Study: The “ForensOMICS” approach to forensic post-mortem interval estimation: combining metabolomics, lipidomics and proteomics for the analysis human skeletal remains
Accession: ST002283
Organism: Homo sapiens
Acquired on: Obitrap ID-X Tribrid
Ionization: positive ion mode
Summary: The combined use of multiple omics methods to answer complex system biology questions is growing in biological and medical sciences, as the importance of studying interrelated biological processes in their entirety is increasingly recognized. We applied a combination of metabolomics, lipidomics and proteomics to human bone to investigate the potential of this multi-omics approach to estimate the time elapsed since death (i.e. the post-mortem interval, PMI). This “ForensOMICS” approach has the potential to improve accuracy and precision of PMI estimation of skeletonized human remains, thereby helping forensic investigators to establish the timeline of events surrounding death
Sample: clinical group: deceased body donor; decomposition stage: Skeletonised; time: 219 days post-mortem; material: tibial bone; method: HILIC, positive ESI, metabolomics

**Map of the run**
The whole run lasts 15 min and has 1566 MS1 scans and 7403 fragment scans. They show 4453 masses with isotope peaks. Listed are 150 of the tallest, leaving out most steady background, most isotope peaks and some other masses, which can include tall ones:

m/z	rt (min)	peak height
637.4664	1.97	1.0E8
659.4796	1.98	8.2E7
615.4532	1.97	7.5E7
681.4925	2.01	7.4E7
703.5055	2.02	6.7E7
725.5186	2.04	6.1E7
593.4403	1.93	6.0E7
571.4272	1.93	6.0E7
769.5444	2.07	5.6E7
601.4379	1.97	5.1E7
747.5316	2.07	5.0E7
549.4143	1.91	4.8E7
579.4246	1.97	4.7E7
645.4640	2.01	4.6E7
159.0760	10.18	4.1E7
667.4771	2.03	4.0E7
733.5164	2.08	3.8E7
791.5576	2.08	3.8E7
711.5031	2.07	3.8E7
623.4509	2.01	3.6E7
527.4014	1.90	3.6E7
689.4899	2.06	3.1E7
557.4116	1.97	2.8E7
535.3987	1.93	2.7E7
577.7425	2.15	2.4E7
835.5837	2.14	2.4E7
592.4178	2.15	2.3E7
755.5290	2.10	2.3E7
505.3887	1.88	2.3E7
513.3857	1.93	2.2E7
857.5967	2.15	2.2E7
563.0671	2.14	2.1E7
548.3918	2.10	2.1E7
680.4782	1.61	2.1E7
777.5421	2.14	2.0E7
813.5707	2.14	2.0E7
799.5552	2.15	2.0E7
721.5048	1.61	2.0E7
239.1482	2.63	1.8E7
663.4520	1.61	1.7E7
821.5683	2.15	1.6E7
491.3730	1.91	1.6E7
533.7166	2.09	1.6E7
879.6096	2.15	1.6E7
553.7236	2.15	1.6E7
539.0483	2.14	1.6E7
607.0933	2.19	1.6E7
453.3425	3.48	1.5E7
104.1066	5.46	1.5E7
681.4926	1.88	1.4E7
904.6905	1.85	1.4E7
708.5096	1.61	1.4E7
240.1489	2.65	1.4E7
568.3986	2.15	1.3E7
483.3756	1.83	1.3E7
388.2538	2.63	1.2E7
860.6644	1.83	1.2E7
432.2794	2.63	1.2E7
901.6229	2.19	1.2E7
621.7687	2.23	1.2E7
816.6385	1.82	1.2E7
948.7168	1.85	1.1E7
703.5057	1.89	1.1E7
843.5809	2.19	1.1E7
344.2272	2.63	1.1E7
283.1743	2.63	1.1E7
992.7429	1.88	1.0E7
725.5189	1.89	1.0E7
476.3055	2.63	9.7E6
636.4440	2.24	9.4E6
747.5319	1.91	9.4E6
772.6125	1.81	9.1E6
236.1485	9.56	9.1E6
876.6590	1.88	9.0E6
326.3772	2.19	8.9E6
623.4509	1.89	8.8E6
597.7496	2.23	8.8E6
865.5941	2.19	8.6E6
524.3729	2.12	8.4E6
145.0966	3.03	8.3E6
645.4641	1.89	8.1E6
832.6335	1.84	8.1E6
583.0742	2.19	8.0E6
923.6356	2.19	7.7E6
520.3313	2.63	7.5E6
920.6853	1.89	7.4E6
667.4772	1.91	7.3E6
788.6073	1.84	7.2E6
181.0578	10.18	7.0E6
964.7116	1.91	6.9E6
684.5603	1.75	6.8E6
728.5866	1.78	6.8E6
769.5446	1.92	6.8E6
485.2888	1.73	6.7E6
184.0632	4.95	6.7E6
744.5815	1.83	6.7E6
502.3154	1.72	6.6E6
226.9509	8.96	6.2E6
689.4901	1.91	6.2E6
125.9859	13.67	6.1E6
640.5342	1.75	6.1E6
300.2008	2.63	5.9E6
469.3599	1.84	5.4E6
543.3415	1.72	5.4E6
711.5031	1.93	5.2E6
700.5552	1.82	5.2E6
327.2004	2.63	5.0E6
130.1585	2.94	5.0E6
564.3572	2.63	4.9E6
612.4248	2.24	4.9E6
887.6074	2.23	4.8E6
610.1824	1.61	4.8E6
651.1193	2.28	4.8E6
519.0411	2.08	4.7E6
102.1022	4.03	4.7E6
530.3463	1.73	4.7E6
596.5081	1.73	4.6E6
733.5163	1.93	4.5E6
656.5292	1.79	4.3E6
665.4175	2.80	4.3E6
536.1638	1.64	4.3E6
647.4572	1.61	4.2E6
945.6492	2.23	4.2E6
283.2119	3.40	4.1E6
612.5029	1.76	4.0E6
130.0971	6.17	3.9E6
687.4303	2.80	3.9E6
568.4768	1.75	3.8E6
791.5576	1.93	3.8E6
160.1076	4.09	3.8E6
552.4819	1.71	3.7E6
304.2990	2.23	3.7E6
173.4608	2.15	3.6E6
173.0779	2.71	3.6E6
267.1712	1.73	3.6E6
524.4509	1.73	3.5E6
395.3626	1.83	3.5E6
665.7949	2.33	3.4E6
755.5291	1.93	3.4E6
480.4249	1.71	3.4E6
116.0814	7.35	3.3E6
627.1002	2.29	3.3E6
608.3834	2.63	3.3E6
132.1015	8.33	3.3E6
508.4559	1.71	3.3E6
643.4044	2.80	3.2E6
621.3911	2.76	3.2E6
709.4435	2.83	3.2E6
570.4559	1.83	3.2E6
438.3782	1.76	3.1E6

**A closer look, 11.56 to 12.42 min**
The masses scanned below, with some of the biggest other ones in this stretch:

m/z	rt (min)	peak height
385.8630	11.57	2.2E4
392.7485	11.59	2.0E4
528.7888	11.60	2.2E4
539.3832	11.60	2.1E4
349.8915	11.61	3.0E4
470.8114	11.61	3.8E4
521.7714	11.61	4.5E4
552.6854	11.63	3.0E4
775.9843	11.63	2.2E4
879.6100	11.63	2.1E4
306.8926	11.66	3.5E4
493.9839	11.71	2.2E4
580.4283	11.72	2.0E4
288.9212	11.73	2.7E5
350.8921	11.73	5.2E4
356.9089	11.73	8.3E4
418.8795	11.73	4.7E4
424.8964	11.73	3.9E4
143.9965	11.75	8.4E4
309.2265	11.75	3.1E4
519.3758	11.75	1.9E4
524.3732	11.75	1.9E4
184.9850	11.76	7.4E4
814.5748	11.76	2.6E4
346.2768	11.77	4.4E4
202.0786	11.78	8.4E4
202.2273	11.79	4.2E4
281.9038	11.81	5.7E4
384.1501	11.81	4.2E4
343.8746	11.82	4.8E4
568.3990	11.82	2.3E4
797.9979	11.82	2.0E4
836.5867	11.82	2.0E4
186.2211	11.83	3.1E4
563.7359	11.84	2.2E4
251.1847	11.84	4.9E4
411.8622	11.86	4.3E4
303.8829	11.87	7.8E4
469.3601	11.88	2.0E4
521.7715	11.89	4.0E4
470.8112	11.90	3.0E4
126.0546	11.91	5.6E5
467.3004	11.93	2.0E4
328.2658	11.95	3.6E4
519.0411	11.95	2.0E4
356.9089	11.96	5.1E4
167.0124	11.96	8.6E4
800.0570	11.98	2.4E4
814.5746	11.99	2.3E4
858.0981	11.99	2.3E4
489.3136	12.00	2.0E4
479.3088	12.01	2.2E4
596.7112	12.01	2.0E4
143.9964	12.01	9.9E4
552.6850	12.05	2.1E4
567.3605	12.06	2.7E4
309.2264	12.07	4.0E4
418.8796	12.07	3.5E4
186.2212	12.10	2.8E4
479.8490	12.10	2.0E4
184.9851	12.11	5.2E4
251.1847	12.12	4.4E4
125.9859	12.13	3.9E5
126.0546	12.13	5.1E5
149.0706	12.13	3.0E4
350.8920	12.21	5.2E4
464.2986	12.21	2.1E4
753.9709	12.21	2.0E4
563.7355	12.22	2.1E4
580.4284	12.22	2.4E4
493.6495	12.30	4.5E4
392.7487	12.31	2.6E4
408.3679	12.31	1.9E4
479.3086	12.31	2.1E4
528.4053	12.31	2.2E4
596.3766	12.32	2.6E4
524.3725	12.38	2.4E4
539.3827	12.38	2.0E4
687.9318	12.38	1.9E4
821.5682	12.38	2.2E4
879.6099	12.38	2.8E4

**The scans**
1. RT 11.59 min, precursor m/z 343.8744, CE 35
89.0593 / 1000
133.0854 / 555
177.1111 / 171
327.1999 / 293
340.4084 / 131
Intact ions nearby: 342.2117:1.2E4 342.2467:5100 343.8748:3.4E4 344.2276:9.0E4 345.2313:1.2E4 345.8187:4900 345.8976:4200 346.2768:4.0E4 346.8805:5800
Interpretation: No confident formula. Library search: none. The spectrum may be mixed.

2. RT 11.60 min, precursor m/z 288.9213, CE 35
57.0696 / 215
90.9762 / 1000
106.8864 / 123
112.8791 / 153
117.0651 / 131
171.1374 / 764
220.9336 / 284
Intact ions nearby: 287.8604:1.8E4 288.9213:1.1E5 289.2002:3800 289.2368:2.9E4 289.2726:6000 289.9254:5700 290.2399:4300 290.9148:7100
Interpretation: No confident formula. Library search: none.

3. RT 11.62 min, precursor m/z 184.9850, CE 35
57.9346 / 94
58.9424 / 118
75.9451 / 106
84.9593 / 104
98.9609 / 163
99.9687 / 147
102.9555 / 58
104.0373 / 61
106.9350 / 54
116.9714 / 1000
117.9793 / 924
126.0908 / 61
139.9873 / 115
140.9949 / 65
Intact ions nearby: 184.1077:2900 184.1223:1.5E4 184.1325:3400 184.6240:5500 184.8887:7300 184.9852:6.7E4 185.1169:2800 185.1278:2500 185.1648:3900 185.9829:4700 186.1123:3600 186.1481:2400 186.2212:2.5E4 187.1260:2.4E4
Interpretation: Likely inorganic or metal-containing ion. Confidence 0.80.

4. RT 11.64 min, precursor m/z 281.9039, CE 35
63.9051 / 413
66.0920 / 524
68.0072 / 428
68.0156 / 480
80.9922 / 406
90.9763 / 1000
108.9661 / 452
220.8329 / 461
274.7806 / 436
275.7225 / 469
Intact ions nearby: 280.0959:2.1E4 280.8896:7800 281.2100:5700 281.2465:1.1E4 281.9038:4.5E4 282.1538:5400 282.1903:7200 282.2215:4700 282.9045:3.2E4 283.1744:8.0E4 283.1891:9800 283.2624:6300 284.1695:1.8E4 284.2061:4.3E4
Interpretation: Likely inorganic or metal-containing ion. Confidence 0.65.

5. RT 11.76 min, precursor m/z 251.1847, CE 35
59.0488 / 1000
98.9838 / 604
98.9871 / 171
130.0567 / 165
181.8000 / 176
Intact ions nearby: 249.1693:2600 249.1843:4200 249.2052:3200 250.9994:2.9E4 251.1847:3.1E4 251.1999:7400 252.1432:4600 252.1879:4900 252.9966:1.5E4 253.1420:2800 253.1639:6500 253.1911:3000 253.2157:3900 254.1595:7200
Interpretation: Ion formula C12H27O5+; adduct and structure open. A better scan would help confirm this. Much of the strong signal is not assigned to this ion. The spectrum may be mixed.

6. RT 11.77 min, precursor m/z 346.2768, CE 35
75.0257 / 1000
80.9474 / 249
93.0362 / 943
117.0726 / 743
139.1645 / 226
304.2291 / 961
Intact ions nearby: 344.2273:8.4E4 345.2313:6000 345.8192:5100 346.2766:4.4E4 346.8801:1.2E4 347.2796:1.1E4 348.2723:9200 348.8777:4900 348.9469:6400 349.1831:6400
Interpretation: Precursor loses C3H6 to 304.2291. Best ion formula, uncertain: C19H40NO2S+. A better scan would help confirm this. Confidence 0.78.

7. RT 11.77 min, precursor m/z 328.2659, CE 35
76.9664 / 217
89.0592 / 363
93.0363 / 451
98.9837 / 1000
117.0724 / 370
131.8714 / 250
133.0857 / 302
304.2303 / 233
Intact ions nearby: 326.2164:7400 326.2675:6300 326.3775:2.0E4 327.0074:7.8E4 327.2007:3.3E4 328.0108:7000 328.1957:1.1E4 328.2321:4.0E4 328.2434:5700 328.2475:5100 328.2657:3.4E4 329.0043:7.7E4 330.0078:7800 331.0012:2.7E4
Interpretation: No confident formula. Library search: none. The spectrum may be mixed.

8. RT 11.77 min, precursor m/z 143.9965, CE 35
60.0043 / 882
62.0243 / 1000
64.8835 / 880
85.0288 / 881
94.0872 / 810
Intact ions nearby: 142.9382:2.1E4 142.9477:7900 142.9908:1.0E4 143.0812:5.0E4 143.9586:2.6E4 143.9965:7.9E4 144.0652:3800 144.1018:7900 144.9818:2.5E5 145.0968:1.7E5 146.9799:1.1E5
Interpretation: Likely inorganic or metal-containing ion. A better scan would help confirm this. Confidence 0.78.

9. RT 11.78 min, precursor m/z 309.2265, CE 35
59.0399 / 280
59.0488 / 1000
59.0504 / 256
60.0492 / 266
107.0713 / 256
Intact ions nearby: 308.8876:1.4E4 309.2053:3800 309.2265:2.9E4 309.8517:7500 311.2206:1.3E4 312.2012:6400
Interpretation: Likely PPG (5), CC(O)COC(C)COC(C)COC(C)COC(C)CO (C15H32O6, [M+H]+).

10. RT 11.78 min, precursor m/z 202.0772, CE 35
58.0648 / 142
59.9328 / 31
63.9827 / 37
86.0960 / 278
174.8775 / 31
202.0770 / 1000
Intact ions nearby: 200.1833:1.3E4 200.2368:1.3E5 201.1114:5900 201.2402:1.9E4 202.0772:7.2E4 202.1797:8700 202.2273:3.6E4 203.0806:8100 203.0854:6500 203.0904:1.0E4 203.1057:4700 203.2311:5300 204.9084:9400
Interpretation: No confident formula. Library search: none.

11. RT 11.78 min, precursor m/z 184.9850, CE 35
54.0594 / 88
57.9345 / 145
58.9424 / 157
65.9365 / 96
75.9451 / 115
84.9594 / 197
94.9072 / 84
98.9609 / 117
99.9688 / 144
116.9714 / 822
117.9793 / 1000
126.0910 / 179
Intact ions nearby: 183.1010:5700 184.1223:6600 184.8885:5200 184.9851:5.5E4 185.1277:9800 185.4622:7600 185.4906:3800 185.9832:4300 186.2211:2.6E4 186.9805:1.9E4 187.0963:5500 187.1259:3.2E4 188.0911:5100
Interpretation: Likely inorganic or metal-containing ion. Confidence 0.80.

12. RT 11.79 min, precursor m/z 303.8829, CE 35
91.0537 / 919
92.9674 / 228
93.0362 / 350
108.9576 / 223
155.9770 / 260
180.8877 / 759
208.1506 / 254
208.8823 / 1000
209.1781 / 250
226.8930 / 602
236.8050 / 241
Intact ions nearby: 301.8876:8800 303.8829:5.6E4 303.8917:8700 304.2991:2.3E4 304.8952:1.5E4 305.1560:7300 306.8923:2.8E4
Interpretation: Likely inorganic or metal-containing ion. Confidence 0.80.

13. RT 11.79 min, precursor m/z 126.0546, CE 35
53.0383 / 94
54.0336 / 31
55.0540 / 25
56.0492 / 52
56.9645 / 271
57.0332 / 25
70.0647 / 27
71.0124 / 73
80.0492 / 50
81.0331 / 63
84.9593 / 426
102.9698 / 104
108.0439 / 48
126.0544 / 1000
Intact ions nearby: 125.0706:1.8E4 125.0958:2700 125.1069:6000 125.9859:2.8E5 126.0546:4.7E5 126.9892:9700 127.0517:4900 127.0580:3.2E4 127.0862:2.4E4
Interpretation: Precursor loses H2O to 108.0439, CH3NO to 81.0331, CH2O2 to 80.0492. Ion C6H8NO2+, likely [M+H]+ of C6H7NO2; structure open.

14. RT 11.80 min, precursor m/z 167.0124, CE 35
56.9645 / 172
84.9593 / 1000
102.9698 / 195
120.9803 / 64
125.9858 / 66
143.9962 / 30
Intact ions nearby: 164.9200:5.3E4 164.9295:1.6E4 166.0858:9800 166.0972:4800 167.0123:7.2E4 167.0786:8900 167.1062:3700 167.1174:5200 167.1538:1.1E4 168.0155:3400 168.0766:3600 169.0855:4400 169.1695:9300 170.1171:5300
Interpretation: Likely inorganic or metal-containing ion. Confidence 0.80.

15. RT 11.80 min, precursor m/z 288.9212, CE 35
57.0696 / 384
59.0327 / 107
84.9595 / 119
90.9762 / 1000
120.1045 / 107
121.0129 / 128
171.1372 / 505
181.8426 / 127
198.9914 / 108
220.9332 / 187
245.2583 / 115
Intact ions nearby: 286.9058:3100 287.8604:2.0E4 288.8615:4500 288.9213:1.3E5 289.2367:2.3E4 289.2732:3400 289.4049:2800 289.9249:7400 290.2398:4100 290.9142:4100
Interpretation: No confident formula. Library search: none.

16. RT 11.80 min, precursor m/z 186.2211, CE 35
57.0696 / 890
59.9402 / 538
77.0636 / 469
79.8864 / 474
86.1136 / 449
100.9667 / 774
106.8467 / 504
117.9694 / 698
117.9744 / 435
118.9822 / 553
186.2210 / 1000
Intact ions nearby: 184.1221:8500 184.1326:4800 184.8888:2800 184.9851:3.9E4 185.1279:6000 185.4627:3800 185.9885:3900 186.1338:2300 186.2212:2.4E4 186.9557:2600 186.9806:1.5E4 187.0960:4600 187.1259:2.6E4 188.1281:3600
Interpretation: Best ion formula, uncertain: C12H28N+. Much of the strong signal is not assigned to this ion.

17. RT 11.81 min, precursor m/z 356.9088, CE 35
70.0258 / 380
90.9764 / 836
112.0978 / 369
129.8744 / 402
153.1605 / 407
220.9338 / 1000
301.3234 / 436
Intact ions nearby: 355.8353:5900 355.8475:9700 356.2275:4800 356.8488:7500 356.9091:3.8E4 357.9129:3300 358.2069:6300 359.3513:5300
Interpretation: Likely inorganic or metal-containing ion. A better scan would help confirm this. Confidence 0.78.

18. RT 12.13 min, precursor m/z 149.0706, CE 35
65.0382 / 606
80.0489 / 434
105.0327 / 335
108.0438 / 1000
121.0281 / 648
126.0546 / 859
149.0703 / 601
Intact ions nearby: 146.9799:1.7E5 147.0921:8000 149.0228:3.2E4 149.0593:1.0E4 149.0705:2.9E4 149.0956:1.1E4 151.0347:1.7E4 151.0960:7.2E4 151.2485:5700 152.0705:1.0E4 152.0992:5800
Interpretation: Best ion formula, uncertain: C8H9N2O+. Confidence 0.84. The spectrum may be mixed.

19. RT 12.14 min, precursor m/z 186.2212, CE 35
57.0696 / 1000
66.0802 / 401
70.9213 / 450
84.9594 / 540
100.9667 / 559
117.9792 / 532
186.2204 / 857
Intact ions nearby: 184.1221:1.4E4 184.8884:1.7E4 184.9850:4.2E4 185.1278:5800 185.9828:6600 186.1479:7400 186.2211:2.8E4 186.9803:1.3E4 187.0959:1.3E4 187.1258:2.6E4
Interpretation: Ion formula C12H28N+; adduct and structure open. Much of the strong signal is not assigned to this ion.

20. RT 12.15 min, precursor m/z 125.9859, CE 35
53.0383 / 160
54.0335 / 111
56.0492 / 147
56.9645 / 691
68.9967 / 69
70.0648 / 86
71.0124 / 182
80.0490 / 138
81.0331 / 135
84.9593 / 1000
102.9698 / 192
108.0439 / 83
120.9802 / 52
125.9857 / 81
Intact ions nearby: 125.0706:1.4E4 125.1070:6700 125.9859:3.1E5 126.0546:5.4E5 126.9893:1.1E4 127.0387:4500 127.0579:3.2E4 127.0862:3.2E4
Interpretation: Likely calcium adduct ion: CaC3H4NO2+. Confidence 0.65. The spectrum may be mixed.

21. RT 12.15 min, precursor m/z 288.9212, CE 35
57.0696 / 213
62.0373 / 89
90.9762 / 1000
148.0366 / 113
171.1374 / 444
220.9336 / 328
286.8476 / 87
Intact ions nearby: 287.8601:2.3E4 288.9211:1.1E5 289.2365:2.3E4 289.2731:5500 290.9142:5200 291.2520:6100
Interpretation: No confident formula. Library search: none.

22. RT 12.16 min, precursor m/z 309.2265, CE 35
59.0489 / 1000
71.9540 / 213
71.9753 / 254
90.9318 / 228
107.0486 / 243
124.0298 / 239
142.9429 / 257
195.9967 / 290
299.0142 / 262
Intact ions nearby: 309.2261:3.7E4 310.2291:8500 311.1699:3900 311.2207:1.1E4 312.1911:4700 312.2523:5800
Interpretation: Ion formula C15H33O6+; adduct and structure open. A better scan would help confirm this. Much of the strong signal is not assigned to this ion.

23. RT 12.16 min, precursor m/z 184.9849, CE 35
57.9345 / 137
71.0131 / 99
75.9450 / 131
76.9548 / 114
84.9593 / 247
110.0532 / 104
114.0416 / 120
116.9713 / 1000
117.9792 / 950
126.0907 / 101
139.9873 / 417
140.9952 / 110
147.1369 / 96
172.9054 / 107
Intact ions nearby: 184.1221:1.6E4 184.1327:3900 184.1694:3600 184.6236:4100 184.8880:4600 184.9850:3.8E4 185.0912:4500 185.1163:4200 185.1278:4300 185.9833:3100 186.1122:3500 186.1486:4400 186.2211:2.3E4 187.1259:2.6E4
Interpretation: Likely inorganic or metal-containing ion. Confidence 0.65.

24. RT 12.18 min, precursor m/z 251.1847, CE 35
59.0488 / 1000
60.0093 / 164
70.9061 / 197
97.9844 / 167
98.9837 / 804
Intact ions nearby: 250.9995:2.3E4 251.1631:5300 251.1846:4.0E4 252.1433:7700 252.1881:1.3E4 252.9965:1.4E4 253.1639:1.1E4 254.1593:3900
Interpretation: Ion formula C12H27O5+; adduct and structure open. A better scan would help confirm this. Much of the strong signal is not assigned to this ion.

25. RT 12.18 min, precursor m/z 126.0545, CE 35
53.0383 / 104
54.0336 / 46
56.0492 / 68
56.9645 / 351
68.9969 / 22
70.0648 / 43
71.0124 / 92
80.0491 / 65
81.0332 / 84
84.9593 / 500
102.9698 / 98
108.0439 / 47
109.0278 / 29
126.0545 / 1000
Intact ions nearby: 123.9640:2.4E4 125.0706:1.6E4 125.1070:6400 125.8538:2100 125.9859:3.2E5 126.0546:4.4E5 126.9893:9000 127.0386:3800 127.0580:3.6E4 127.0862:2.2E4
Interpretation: Precursor loses CH3NO to 81.0332, CH2O2 to 80.0491. Fragment formulas: 81.0332 C5H5O+, 71.0124 C3H3O2+, 56.0492 C3H6N+, 53.0383 C4H5+. Ion C6H8NO2+, likely [M+H]+ of C6H7NO2; structure open.

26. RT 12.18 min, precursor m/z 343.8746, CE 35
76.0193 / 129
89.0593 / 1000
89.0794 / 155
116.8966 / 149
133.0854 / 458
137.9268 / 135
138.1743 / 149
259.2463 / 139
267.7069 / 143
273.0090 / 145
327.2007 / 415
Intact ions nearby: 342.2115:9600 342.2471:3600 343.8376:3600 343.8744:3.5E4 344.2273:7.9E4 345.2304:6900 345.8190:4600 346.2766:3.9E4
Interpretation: No confident formula. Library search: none. The spectrum may be mixed.

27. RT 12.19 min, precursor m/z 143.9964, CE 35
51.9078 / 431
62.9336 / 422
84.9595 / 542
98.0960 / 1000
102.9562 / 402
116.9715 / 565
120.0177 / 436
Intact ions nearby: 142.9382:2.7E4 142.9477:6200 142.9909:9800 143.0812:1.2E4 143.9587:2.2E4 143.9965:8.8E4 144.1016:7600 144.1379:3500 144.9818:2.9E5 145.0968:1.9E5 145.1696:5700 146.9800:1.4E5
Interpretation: Likely inorganic or metal-containing ion. Confidence 0.65.

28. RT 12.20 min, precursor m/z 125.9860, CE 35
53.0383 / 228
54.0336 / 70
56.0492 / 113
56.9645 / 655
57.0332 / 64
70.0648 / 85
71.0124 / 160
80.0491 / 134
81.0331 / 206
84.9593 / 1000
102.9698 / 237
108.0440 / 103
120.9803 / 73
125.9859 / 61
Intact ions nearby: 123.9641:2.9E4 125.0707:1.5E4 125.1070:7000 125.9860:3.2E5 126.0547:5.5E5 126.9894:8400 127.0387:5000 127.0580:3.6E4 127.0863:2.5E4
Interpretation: Likely calcium adduct ion: CaC3H4NO2+. Confidence 0.65. The spectrum may be mixed.

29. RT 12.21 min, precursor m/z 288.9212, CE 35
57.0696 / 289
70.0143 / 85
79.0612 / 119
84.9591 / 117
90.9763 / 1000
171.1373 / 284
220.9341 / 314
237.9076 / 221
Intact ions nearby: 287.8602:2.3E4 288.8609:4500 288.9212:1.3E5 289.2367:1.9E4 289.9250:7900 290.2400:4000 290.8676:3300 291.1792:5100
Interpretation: No confident formula. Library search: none.

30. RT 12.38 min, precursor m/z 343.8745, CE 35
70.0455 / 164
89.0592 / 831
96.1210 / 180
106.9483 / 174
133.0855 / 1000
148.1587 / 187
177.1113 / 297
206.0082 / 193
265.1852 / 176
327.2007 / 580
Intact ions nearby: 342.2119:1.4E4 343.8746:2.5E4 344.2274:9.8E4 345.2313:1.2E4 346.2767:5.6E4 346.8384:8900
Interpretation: No confident formula. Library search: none. The spectrum may be mixed.

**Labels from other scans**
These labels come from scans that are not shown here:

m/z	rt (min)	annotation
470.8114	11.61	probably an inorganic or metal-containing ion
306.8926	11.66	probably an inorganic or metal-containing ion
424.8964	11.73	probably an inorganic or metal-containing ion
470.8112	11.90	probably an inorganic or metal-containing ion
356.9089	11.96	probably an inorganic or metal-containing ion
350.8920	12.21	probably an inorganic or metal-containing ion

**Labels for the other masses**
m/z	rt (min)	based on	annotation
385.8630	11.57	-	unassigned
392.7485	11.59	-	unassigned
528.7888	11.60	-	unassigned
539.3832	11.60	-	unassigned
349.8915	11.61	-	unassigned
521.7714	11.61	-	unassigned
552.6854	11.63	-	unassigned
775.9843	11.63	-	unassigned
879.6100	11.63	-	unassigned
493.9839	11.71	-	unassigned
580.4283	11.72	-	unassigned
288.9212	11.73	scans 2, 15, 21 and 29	unassigned
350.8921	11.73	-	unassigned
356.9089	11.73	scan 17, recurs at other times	probably an inorganic or metal-containing ion (perhaps background, or a peak's tail)
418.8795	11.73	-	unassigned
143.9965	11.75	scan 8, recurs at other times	probably an inorganic or metal-containing ion (perhaps background, or a peak's tail)
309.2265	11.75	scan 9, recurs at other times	likely PPG (5), C15H32O6 [M+H]+, usually a lab contaminant (perhaps background, or a peak's tail)
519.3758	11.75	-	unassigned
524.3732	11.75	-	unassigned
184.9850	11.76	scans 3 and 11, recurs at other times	probably an inorganic or metal-containing ion (perhaps background, or a peak's tail)
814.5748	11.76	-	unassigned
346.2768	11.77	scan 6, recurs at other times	tentatively C19H40NO2S+ (perhaps background, or a peak's tail)
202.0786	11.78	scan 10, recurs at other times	unassigned (perhaps background, or a peak's tail)
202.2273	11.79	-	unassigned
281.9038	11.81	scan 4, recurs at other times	probably an inorganic or metal-containing ion (perhaps background, or a peak's tail)
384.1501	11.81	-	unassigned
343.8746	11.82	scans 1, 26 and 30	unassigned
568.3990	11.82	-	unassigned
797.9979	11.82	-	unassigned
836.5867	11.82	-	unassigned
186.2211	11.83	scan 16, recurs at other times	tentatively C12H28N+ (the spectrum may be mixed) (perhaps background, or a peak's tail)
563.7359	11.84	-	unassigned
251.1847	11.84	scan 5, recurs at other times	probably C12H27O5+ (the spectrum may be mixed) (perhaps background, or a peak's tail)
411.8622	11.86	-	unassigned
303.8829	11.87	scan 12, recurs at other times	probably an inorganic or metal-containing ion (perhaps background, or a peak's tail)
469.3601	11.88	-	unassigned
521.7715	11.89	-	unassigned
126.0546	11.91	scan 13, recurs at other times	probably C6H7NO2 [M+H]+ (perhaps background, or a peak's tail)
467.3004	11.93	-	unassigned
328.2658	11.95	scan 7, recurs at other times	unassigned (perhaps background, or a peak's tail)
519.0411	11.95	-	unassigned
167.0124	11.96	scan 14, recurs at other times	probably an inorganic or metal-containing ion (perhaps background, or a peak's tail)
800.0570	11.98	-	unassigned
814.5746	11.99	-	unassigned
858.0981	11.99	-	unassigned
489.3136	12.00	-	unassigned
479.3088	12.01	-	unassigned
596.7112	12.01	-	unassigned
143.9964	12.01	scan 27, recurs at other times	probably an inorganic or metal-containing ion (perhaps background, or a peak's tail)
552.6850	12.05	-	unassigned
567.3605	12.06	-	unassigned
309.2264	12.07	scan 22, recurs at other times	probably C15H33O6+ (the spectrum may be mixed) (perhaps background, or a peak's tail)
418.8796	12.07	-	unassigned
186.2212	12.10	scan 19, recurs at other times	probably C12H28N+ (the spectrum may be mixed) (perhaps background, or a peak's tail)
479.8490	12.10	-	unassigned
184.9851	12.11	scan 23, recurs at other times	probably an inorganic or metal-containing ion (perhaps background, or a peak's tail)
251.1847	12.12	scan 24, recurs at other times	probably C12H27O5+ (the spectrum may be mixed) (perhaps background, or a peak's tail)
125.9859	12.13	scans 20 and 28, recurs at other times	probably a calcium adduct ion (perhaps background, or a peak's tail)
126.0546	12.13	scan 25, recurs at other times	probably C6H7NO2 [M+H]+ (perhaps background, or a peak's tail)
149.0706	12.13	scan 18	tentatively C8H9N2O+ (the spectrum may be mixed)
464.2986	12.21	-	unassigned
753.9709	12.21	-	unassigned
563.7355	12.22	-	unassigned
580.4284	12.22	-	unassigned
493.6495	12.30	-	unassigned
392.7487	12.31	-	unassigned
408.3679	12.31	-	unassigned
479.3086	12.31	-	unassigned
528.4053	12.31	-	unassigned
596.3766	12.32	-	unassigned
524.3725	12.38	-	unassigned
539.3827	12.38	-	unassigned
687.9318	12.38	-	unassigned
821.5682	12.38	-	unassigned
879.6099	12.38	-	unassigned